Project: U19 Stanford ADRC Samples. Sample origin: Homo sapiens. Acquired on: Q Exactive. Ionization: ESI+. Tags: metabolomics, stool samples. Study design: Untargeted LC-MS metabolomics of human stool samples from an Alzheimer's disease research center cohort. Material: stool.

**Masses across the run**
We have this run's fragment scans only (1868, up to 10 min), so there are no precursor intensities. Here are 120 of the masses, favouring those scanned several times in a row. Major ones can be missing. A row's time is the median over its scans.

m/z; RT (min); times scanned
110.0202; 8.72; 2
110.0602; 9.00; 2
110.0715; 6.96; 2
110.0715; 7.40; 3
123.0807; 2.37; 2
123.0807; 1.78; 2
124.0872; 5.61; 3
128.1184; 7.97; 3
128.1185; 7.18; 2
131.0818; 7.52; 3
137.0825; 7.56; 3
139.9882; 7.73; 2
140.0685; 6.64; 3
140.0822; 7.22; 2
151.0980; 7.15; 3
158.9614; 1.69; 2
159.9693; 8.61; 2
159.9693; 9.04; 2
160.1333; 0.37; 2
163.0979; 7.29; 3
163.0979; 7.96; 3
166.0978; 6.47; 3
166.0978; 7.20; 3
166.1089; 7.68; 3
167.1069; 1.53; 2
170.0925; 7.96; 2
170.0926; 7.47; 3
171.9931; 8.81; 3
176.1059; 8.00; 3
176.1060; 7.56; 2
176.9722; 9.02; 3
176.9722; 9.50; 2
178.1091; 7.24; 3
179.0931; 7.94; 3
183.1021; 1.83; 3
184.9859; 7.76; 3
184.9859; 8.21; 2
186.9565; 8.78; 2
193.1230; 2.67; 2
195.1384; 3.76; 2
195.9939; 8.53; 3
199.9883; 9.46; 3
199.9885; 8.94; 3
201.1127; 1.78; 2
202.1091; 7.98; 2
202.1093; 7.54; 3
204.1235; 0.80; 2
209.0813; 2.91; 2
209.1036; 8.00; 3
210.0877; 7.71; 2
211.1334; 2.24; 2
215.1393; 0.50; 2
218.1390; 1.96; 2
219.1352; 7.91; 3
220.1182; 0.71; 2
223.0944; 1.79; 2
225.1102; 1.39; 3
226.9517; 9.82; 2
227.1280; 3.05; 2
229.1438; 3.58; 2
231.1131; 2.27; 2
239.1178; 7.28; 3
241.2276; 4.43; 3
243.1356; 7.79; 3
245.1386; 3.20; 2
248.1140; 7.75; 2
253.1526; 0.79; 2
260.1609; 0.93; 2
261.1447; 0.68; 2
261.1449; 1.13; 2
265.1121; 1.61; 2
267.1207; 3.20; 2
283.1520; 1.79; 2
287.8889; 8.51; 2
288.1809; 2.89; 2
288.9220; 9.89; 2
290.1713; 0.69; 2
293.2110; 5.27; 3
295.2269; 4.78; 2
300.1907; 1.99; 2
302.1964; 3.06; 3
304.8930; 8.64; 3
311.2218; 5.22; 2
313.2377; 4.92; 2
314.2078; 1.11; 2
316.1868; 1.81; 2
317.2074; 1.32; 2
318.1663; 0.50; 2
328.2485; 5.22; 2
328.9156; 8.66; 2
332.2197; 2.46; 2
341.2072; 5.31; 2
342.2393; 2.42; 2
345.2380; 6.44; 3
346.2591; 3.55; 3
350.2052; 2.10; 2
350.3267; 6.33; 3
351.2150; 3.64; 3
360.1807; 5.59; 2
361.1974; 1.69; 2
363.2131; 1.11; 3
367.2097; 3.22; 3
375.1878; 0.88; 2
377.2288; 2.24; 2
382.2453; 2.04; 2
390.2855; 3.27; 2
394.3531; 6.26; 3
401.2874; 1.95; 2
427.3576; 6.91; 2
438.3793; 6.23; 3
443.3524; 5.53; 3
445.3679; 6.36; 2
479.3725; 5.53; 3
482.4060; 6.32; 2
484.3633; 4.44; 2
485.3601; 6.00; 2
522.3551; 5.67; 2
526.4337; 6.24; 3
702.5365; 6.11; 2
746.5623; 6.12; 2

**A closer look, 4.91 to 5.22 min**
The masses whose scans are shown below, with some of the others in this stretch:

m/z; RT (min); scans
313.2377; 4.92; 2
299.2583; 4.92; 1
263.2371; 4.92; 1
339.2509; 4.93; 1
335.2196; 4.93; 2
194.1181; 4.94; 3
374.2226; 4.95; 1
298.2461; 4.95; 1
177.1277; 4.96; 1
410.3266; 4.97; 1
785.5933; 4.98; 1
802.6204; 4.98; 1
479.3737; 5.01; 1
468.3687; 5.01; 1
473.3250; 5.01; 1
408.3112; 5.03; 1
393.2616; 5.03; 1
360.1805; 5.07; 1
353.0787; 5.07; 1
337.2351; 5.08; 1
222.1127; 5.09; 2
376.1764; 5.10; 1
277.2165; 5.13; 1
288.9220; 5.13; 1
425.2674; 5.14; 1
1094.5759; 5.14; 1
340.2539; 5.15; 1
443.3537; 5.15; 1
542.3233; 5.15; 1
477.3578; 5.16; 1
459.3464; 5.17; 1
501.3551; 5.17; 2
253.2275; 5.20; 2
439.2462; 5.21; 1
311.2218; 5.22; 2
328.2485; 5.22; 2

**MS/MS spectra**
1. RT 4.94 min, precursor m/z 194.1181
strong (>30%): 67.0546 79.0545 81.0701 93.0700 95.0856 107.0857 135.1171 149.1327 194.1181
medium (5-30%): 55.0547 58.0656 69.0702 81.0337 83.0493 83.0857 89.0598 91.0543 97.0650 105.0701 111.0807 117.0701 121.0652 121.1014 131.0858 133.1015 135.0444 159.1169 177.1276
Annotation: The ion is C11H16NO2+. Estimated probability 1.00.
Peak formulas, by exact mass: m/z 194.1181 C11H16NO2+ (precursor); m/z 135.1171 C10H15+ loss of CHNO2; m/z 135.0444 C8H7O2+ loss of C3H9N; m/z 133.1015 C10H13+ loss of CH3NO2; m/z 131.0858 C10H11+ loss of CH5NO2; m/z 121.1014 C9H13+ loss of C2H3NO2; m/z 121.0652 C8H9O+ loss of C3H7NO; m/z 117.0701 C9H9+ loss of C2H7NO2; m/z 111.0807 C7H11O+ loss of C4H5NO; m/z 107.0857 C8H11+ loss of C3H5NO2; m/z 105.0701 C8H9+ loss of C3H7NO2; m/z 97.0650 C6H9O+ loss of C5H7NO; m/z 95.0856 C7H11+ loss of C4H5NO2; m/z 93.0700 C7H9+; m/z 91.0543 C7H7+; m/z 83.0857 C6H11+; m/z 83.0493 C5H7O+; m/z 81.0701 C6H9+; m/z 81.0337 C5H5O+; m/z 79.0545 C6H7+; m/z 69.0702 C5H9+; m/z 67.0546 C5H7+; m/z 58.0656 C3H8N+; m/z 55.0547 C4H7+

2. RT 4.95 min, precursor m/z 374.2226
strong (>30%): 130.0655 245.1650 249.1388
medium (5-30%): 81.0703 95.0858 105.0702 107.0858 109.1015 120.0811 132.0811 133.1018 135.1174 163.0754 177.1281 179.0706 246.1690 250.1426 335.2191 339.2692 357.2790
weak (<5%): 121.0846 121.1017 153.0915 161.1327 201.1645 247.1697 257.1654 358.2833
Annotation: Ion C24H28N3O+, likely [M+H]+ of C24H27N3O; structure open. Estimated probability 0.75.
Peak formulas, by exact mass: m/z 257.1654 C16H21N2O+; m/z 249.1388 C17H17N2+; m/z 245.1650 C15H21N2O+; m/z 177.1281 C12H17O+; m/z 161.1327 C12H17+; m/z 135.1174 C10H15+; m/z 133.1018 C10H13+; m/z 132.0811 C9H10N+; m/z 130.0655 C9H8N+; m/z 121.1017 C9H13+; m/z 120.0811 C8H10N+; m/z 109.1015 C8H13+; m/z 107.0858 C8H11+; m/z 105.0702 C8H9+; m/z 95.0858 C7H11+; m/z 81.0703 C6H9+

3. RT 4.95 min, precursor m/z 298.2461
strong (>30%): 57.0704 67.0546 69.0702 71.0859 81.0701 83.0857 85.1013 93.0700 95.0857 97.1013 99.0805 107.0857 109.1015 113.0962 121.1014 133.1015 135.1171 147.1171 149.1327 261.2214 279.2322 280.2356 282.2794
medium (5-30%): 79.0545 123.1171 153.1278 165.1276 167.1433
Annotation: Best ion formula, uncertain: C18H33O3+. The selected precursor is its M+1 isotope peak. Estimated probability 0.81.

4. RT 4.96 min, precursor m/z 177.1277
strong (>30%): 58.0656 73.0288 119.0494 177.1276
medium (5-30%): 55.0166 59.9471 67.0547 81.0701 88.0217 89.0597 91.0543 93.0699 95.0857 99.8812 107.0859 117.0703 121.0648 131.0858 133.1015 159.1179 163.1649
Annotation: The ion is C12H17O+. Estimated probability 1.00.
Peak formulas, by exact mass: m/z 177.1276 C12H17O+ (precursor); m/z 159.1179 C12H15+ loss of H2O; m/z 133.1015 C10H13+ loss of C2H4O; m/z 131.0858 C10H11+ loss of C2H6O; m/z 121.0648 C8H9O+ loss of C4H8; m/z 119.0494 C8H7O+ loss of C4H10; m/z 117.0703 C9H9+ loss of C3H8O; m/z 107.0859 C8H11+ loss of C4H6O; m/z 95.0857 C7H11+ loss of C5H6O; m/z 93.0699 C7H9+ loss of C5H8O; m/z 91.0543 C7H7+ loss of C5H10O; m/z 81.0701 C6H9+ loss of C6H8O; m/z 67.0547 C5H7+

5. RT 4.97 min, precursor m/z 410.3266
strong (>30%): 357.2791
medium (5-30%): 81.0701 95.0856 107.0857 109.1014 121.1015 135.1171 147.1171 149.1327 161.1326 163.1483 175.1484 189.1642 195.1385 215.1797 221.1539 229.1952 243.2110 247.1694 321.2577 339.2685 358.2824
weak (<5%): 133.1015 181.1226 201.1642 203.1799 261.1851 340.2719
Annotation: C24H40O4, seen as [M+NH4]+. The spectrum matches Deoxycholic acid, CC(CCC(=O)O)C1CCC2C3CCC4CC(O)CCC4(C)C3CC(O)C12C (MSI level 2). The isomer ChenoDeoxyCholic acid (CC(CCC(=O)O)C1CCC2C3C(O)CC4CC(O)CCC4(C)C3CCC12C) fits about as well.
Peak formulas, by exact mass: m/z 357.2791 C24H37O2+ loss of 2 H2O + NH3; m/z 339.2685 C24H35O+; m/z 321.2577 C24H33+; m/z 221.1539 C14H21O2+; m/z 215.1797 C16H23+; m/z 201.1642 C15H21+; m/z 195.1385 C12H19O2+; m/z 189.1642 C14H21+; m/z 181.1226 C11H17O2+; m/z 175.1484 C13H19+; m/z 163.1483 C12H19+; m/z 161.1326 C12H17+; m/z 149.1327 C11H17+; m/z 147.1171 C11H15+; m/z 135.1171 C10H15+; m/z 133.1015 C10H13+; m/z 121.1015 C9H13+; m/z 109.1014 C8H13+; m/z 107.0857 C8H11+; m/z 95.0856 C7H11+; m/z 81.0701 C6H9+

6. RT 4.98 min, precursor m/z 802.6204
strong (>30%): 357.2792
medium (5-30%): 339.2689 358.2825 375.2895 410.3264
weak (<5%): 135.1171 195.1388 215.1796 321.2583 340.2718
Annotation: Comes out with scan 5, and the two masses fit one molecule, C24H40O4, as [M+NH4]+ there and [2M+NH4]+ here. That would make the ion C48H84NO8+.
Peak formulas, by exact mass: m/z 410.3264 C24H44NO4+; m/z 375.2895 C24H39O3+; m/z 357.2792 C24H37O2+; m/z 339.2689 C24H35O+; m/z 215.1796 C16H23+; m/z 195.1388 C12H19O2+

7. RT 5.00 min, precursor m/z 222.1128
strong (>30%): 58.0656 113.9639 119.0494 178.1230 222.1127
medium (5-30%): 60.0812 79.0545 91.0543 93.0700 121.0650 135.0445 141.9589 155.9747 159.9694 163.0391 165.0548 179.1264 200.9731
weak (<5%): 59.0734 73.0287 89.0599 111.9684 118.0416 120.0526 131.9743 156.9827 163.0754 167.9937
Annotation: The ion is C12H16NO3+. Estimated probability 1.00.
Peak formulas, by exact mass: m/z 222.1127 C12H16NO3+ (precursor); m/z 178.1230 C11H16NO+ loss of CO2; m/z 165.0548 C9H9O3+ loss of C3H7N; m/z 163.0754 C10H11O2+ loss of C2H5NO; m/z 163.0391 C9H7O3+ loss of C3H9N; m/z 135.0445 C8H7O2+ loss of C4H9NO; m/z 121.0650 C8H9O+; m/z 119.0494 C8H7O+; m/z 93.0700 C7H9+; m/z 91.0543 C7H7+; m/z 79.0545 C6H7+; m/z 73.0287 C3H5O2+; m/z 60.0812 C3H10N+; m/z 58.0656 C3H8N+

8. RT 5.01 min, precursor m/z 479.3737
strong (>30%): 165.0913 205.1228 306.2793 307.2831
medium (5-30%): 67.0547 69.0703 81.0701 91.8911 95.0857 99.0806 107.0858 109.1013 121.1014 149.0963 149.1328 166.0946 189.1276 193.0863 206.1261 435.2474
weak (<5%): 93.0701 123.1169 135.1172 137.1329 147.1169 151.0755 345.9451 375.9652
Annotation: Ion C29H51O5+, likely [M+H]+ of C29H50O5; structure open. Estimated probability 0.74.
Peak formulas, by exact mass: m/z 205.1228 C13H17O2+; m/z 193.0863 C11H13O3+; m/z 189.1276 C13H17O+; m/z 165.0913 C10H13O2+; m/z 151.0755 C9H11O2+; m/z 149.1328 C11H17+; m/z 149.0963 C10H13O+; m/z 137.1329 C10H17+; m/z 135.1172 C10H15+; m/z 121.1014 C9H13+; m/z 109.1013 C8H13+; m/z 107.0858 C8H11+; m/z 99.0806 C6H11O+; m/z 95.0857 C7H11+; m/z 93.0701 C7H9+; m/z 81.0701 C6H9+; m/z 69.0703 C5H9+; m/z 67.0547 C5H7+
Candidates for C29H50O5 [M+H]+, with the chance of each: Cc1c(C)c2c(c(C)c1O)CCC(C)(CCCC(CO)CCCC(CO)CCCC(C)CO)O2: 14%; Cc1c(C)c2c(c(C)c1O)CCC(C)(CCCC(C)CCCC(C)(O)CCC(O)C(C)(C)O)O2: 13%; CCC(O)C(O)CCC(C)(O)CCCC(C)CCCC1(C)CCc2c(C)c(O)c(C)c(C)c2O1: 7%; something else: 66%

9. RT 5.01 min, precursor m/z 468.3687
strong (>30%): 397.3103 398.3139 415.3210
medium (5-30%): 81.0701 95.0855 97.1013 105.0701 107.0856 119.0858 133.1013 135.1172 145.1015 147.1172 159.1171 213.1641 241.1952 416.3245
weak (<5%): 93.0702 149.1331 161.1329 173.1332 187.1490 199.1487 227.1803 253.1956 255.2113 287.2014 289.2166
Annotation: [M+NH4]+ of trihydroxycholestanoic acid (C27H46O5); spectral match. CC(CCCC(C)C1CCC2C3C(O)CC4CC(O)CCC4(C)C3CC(O)C12C)C(=O)O.
Peak formulas, by exact mass: m/z 415.3210 C27H43O3+ loss of 2 H2O + NH3; m/z 397.3103 C27H41O2+; m/z 255.2113 C19H27+; m/z 253.1956 C19H25+; m/z 241.1952 C18H25+; m/z 227.1803 C17H23+; m/z 213.1641 C16H21+; m/z 199.1487 C15H19+; m/z 187.1490 C14H19+; m/z 173.1332 C13H17+; m/z 161.1329 C12H17+; m/z 159.1171 C12H15+; m/z 147.1172 C11H15+; m/z 145.1015 C11H13+; m/z 135.1172 C10H15+; m/z 133.1013 C10H13+; m/z 119.0858 C9H11+; m/z 107.0856 C8H11+; m/z 105.0701 C8H9+; m/z 97.1013 C7H13+; m/z 95.0855 C7H11+; m/z 93.0702 C7H9+; m/z 81.0701 C6H9+

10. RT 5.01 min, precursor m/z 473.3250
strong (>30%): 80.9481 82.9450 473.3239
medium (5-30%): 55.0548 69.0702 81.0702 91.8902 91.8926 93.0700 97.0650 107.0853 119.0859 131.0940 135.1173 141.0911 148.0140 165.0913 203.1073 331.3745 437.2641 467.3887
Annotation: Elutes with scan 9, and the two masses fit one molecule, C27H46O5, as [M+NH4]+ there and [M+Na]+ here. That would make the ion C27H46NaO5+.

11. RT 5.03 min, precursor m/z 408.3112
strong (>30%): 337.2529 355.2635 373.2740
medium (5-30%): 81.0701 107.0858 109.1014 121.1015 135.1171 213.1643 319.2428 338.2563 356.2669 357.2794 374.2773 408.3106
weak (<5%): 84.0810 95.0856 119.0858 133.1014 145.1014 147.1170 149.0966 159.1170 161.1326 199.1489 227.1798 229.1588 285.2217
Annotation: Tentatively 7alpha-hydroxy-3-oxo-5beta-cholan-24-oate, CC(CCC(=O)O)C1CCC2C3C(O)CC4CC(=O)CCC4(C)C3CCC12C or a related isomer (C24H38O4, [M+NH4]+). Estimated probability 0.68.
Peak formulas, by exact mass: m/z 408.3106 C24H42NO4+ (precursor); m/z 373.2740 C24H37O3+ loss of H2O + NH3; m/z 355.2635 C24H35O2+ loss of 2 H2O + NH3; m/z 337.2529 C24H33O+; m/z 319.2428 C24H31+; m/z 213.1643 C16H21+; m/z 199.1489 C15H19+; m/z 159.1170 C12H15+; m/z 135.1171 C10H15+; m/z 133.1014 C10H13+; m/z 121.1015 C9H13+; m/z 109.1014 C8H13+; m/z 107.0858 C8H11+; m/z 95.0856 C7H11+; m/z 81.0701 C6H9+
Candidates for C24H38O4 [M+NH4]+, with the chance of each: 7alpha-hydroxy-3-oxo-5beta-cholan-24-oate, CC(CCC(=O)O)C1CCC2C3C(O)CC4CC(=O)CCC4(C)C3CCC12C: 41%; 12alpha-hydroxy-3-oxo-5beta-cholan-24-oate, CC(CCC(=O)O)C1CCC2C3CCC4CC(=O)CCC4(C)C3CC(O)C12C: 24%; 3beta-Hydroxy-11-oxo-5beta-cholan-24-oic Acid, CC(CCC(=O)O)C1CCC2C3CCC4CC(O)CCC4(C)C3C(=O)CC12C: 6%; CC(CCC(=O)O)C1CCC2C3CC(=O)C4CC(O)CCC4(C)C3CCC12C: 5%; something else: 24%

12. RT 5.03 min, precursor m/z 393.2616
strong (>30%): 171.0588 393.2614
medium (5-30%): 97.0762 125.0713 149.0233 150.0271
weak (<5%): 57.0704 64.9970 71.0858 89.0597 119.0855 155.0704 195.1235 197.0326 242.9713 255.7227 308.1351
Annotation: The ion is C21H38NaO5+. This scan alone may not settle the call.

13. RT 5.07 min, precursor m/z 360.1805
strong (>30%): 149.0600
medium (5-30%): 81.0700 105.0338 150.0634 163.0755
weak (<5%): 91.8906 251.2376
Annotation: Best ion formula, uncertain: C20H26NO5+. Estimated probability 0.53.
Peak formulas, by exact mass: m/z 163.0755 C10H11O2+; m/z 149.0600 C9H9O2+; m/z 105.0338 C7H5O+; m/z 81.0700 C6H9+

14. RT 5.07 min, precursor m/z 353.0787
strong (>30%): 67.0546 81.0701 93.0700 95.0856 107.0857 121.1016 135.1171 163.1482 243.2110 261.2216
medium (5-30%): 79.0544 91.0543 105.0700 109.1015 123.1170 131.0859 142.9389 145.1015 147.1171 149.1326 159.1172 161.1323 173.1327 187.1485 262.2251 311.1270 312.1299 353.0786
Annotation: Best ion formula, uncertain: C18H18KO5+. Another ion of the same compound would help confirm this. Estimated probability 0.73.
Peak formulas, by exact mass: m/z 353.0786 C18H18KO5+ (precursor); m/z 159.1172 C12H15+; m/z 147.1171 C11H15+; m/z 145.1015 C11H13+; m/z 142.9389 C2KO5+; m/z 135.1171 C10H15+; m/z 131.0859 C10H11+; m/z 121.1016 C9H13+; m/z 109.1015 C8H13+; m/z 107.0857 C8H11+; m/z 105.0700 C8H9+; m/z 95.0856 C7H11+; m/z 93.0700 C7H9+; m/z 91.0543 C7H7+; m/z 81.0701 C6H9+; m/z 79.0544 C6H7+; m/z 67.0546 C5H7+

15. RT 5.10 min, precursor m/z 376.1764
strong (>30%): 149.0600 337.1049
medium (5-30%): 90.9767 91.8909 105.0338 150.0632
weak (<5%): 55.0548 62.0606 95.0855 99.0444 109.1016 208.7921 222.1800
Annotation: Likely Triethylene glycol dibenzoate, O=C(OCCOCCOCCOC(=O)c1ccccc1)c1ccccc1 (C20H22O6, [M+NH4]+). Estimated probability 0.88.
Peak formulas, by exact mass: m/z 149.0600 C9H9O2+; m/z 105.0338 C7H5O+ benzoyl; m/z 95.0855 C7H11+
Candidates for C20H22O6 [M+NH4]+, with the chance of each: Triethylene glycol dibenzoate, O=C(OCCOCCOCCOC(=O)c1ccccc1)c1ccccc1: 88%; something else: 12%

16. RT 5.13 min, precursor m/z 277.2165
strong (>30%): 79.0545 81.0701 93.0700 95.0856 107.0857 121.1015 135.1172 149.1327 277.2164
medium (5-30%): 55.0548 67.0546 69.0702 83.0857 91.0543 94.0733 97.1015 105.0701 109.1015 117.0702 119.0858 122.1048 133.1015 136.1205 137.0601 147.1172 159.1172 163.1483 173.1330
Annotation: The ion is C18H29O2+. Estimated probability 1.00.
Peak formulas, by exact mass: m/z 277.2164 C18H29O2+ (precursor); m/z 173.1330 C13H17+; m/z 163.1483 C12H19+; m/z 159.1172 C12H15+; m/z 149.1327 C11H17+; m/z 147.1172 C11H15+; m/z 137.0601 C8H9O2+; m/z 135.1172 C10H15+; m/z 133.1015 C10H13+; m/z 121.1015 C9H13+; m/z 119.0858 C9H11+; m/z 117.0702 C9H9+; m/z 109.1015 C8H13+; m/z 107.0857 C8H11+; m/z 105.0701 C8H9+; m/z 97.1015 C7H13+; m/z 95.0856 C7H11+; m/z 93.0700 C7H9+; m/z 91.0543 C7H7+; m/z 83.0857 C6H11+; m/z 81.0701 C6H9+; m/z 79.0545 C6H7+; m/z 69.0702 C5H9+; m/z 67.0546 C5H7+; m/z 55.0548 C4H7+

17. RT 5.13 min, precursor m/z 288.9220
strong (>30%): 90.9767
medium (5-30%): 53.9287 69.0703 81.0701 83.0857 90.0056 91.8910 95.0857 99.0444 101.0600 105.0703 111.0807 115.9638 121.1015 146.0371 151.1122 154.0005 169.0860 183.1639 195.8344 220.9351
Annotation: Reads as inorganic or metal-containing ion. This scan alone may not settle the call. Estimated probability 0.78.

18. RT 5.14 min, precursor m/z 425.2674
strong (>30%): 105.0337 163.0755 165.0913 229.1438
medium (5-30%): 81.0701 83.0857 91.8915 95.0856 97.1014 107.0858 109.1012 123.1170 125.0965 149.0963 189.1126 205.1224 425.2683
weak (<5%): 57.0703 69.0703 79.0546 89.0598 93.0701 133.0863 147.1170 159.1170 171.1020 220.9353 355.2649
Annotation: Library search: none. Tentative formulas, best first: C20H42O7P+ 0.10. Low-mass fragments fit 149.0963 C10H13O+, 125.0965 C8H13O+, 123.1170 C9H15+, 109.1012 C8H13+, 107.0858 C8H11+, 97.1014 C7H13+, 95.0856 C7H11+, 83.0857 C6H11+, 81.0701 C6H9+.

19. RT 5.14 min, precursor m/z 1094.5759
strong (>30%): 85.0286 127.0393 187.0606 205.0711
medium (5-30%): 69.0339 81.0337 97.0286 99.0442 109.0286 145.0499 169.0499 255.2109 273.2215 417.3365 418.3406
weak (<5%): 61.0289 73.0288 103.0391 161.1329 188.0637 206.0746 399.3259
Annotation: Ion C52H88NO23+, likely [M+NH4]+ of C52H84O23; structure open. Estimated probability 0.94.
Peak formulas, by exact mass: m/z 417.3365 C27H45O3+; m/z 273.2215 C19H29O+; m/z 255.2109 C19H27+; m/z 205.0711 C8H13O6+; m/z 187.0606 C8H11O5+; m/z 169.0499 C8H9O4+; m/z 161.1329 C12H17+; m/z 145.0499 C6H9O4+; m/z 127.0393 C6H7O3+; m/z 109.0286 C6H5O2+; m/z 103.0391 C4H7O3+; m/z 99.0442 C5H7O2+; m/z 97.0286 C5H5O2+; m/z 85.0286 C4H5O2+; m/z 81.0337 C5H5O+; m/z 69.0339 C4H5O+

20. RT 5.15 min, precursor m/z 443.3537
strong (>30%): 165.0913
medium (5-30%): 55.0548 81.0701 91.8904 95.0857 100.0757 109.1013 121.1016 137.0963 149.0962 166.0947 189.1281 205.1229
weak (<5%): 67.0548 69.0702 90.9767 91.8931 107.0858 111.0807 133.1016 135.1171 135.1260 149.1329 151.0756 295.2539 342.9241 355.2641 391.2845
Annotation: The ion is C29H47O3+. Estimated probability 1.00.
Peak formulas, by exact mass: m/z 205.1229 C13H17O2+; m/z 189.1281 C13H17O+; m/z 165.0913 C10H13O2+; m/z 151.0756 C9H11O2+; m/z 149.1329 C11H17+; m/z 149.0962 C10H13O+; m/z 137.0963 C9H13O+; m/z 133.1016 C10H13+; m/z 121.1016 C9H13+; m/z 111.0807 C7H11O+; m/z 109.1013 C8H13+; m/z 95.0857 C7H11+; m/z 81.0701 C6H9+; m/z 55.0548 C4H7+
Candidates, with the chance of each: 13'-carboxy-alpha-tocopherol, Cc1c(C)c2c(c(C)c1O)CCC(C)(CCCC(C)CCCC(C)CCCC(C)C(=O)O)O2 as [M+H-H2O]+: 17%; CC(C)=CCCC(C)=CCCC(C)=CCCC(C)(O)CCc1c(C)c(O)c(C)c(C)c1O as [M+H]+: 6%; CC(C=O)=CCCC(C)CCCC(C)CCCC1(C)CCc2c(C)c(O)c(C)c(C)c2O1 as [M+H]+ (in silico): 4%; something else: 73%

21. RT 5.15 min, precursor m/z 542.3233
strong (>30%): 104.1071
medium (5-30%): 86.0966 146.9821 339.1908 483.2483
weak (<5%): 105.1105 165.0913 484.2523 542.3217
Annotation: Ion C26H50NNaO7P+, likely [M+Na]+ of C26H50NO7P; structure open. Estimated probability 0.95.
Peak formulas, by exact mass: m/z 542.3217 C26H50NNaO7P+ (precursor); m/z 483.2483 C23H41NaO7P+ loss of C3H9N; m/z 146.9821 C2H5NaO4P+; m/z 104.1071 C5H14NO+; m/z 86.0966 C5H12N+

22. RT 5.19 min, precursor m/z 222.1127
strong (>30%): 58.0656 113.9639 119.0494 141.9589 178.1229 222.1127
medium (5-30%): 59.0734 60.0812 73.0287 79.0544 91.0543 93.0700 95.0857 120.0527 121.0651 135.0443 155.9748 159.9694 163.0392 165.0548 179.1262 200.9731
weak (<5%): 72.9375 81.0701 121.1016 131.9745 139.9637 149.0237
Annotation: The ion is C12H16NO3+. Estimated probability 1.00.
Peak formulas, by exact mass: m/z 222.1127 C12H16NO3+ (precursor); m/z 178.1229 C11H16NO+ loss of CO2; m/z 165.0548 C9H9O3+ loss of C3H7N; m/z 163.0392 C9H7O3+ loss of C3H9N; m/z 149.0237 C8H5O3+ loss of C4H11N; m/z 135.0443 C8H7O2+ loss of C4H9NO; m/z 121.1016 C9H13+; m/z 121.0651 C8H9O+; m/z 119.0494 C8H7O+; m/z 95.0857 C7H11+; m/z 93.0700 C7H9+; m/z 91.0543 C7H7+; m/z 81.0701 C6H9+; m/z 79.0544 C6H7+; m/z 73.0287 C3H5O2+; m/z 60.0812 C3H10N+; m/z 58.0656 C3H8N+

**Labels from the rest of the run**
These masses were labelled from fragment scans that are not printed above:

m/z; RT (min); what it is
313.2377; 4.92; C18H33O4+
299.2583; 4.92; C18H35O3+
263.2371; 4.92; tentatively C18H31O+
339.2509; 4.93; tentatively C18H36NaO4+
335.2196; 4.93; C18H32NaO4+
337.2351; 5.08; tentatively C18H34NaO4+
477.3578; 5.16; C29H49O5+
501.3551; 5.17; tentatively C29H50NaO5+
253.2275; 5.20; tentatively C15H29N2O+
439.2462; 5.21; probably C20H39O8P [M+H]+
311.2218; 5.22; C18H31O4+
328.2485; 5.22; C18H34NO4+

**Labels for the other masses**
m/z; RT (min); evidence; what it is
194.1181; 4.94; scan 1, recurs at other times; C11H16NO2+ (perhaps background, or a peak's tail)
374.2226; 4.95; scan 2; probably C24H27N3O [M+H]+
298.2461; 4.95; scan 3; perhaps an isotope peak of C18H33O3+
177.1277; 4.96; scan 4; C12H17O+
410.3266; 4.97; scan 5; putatively Deoxycholic acid or an isomer, C24H40O4 [M+NH4]+
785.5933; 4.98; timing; probably [2M+H]+ of the molecule that gives 410.3266 (putatively Deoxycholic acid or an isomer)
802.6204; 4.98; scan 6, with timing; probably [2M+NH4]+ of the molecule that gives 410.3266 (putatively Deoxycholic acid or an isomer)
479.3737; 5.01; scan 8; probably C29H50O5 [M+H]+
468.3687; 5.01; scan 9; putatively trihydroxycholestanoic acid, C27H46O5 [M+NH4]+
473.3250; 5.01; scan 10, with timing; probably [M+Na]+ of the molecule that gives 468.3687 (putatively trihydroxycholestanoic acid)
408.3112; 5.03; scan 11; tentatively 7alpha-hydroxy-3-oxo-5beta-cholan-24-oate or an isomer, C24H38O4 [M+NH4]+
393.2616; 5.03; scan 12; probably C21H38NaO5+
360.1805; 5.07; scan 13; tentatively C20H26NO5+
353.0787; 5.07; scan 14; tentatively C18H18KO5+
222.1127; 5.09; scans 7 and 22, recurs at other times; C12H16NO3+ (perhaps background, or a peak's tail)
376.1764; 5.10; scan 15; likely Triethylene glycol dibenzoate, C20H22O6 [M+NH4]+, usually a lab contaminant
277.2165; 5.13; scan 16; C18H29O2+
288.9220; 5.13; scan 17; probably an inorganic or metal-containing ion
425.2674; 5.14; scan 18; unlabelled
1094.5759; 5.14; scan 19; probably C52H84O23 [M+NH4]+
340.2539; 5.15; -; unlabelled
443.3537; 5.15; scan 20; C29H47O3+
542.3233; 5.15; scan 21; probably C26H50NO7P [M+Na]+
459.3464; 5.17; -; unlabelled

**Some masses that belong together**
- At 4.97 min, 3 masses probably come from one molecule, putatively Deoxycholic acid or an isomer (C24H40O4): 410.3266 [M+NH4]+, 785.5933 [2M+H]+ and 802.6204 [2M+NH4]+.
- At 5.01 min, 2 masses probably come from one molecule, putatively trihydroxycholestanoic acid (C27H46O5): 468.3687 [M+NH4]+ and 473.3250 [M+Na]+.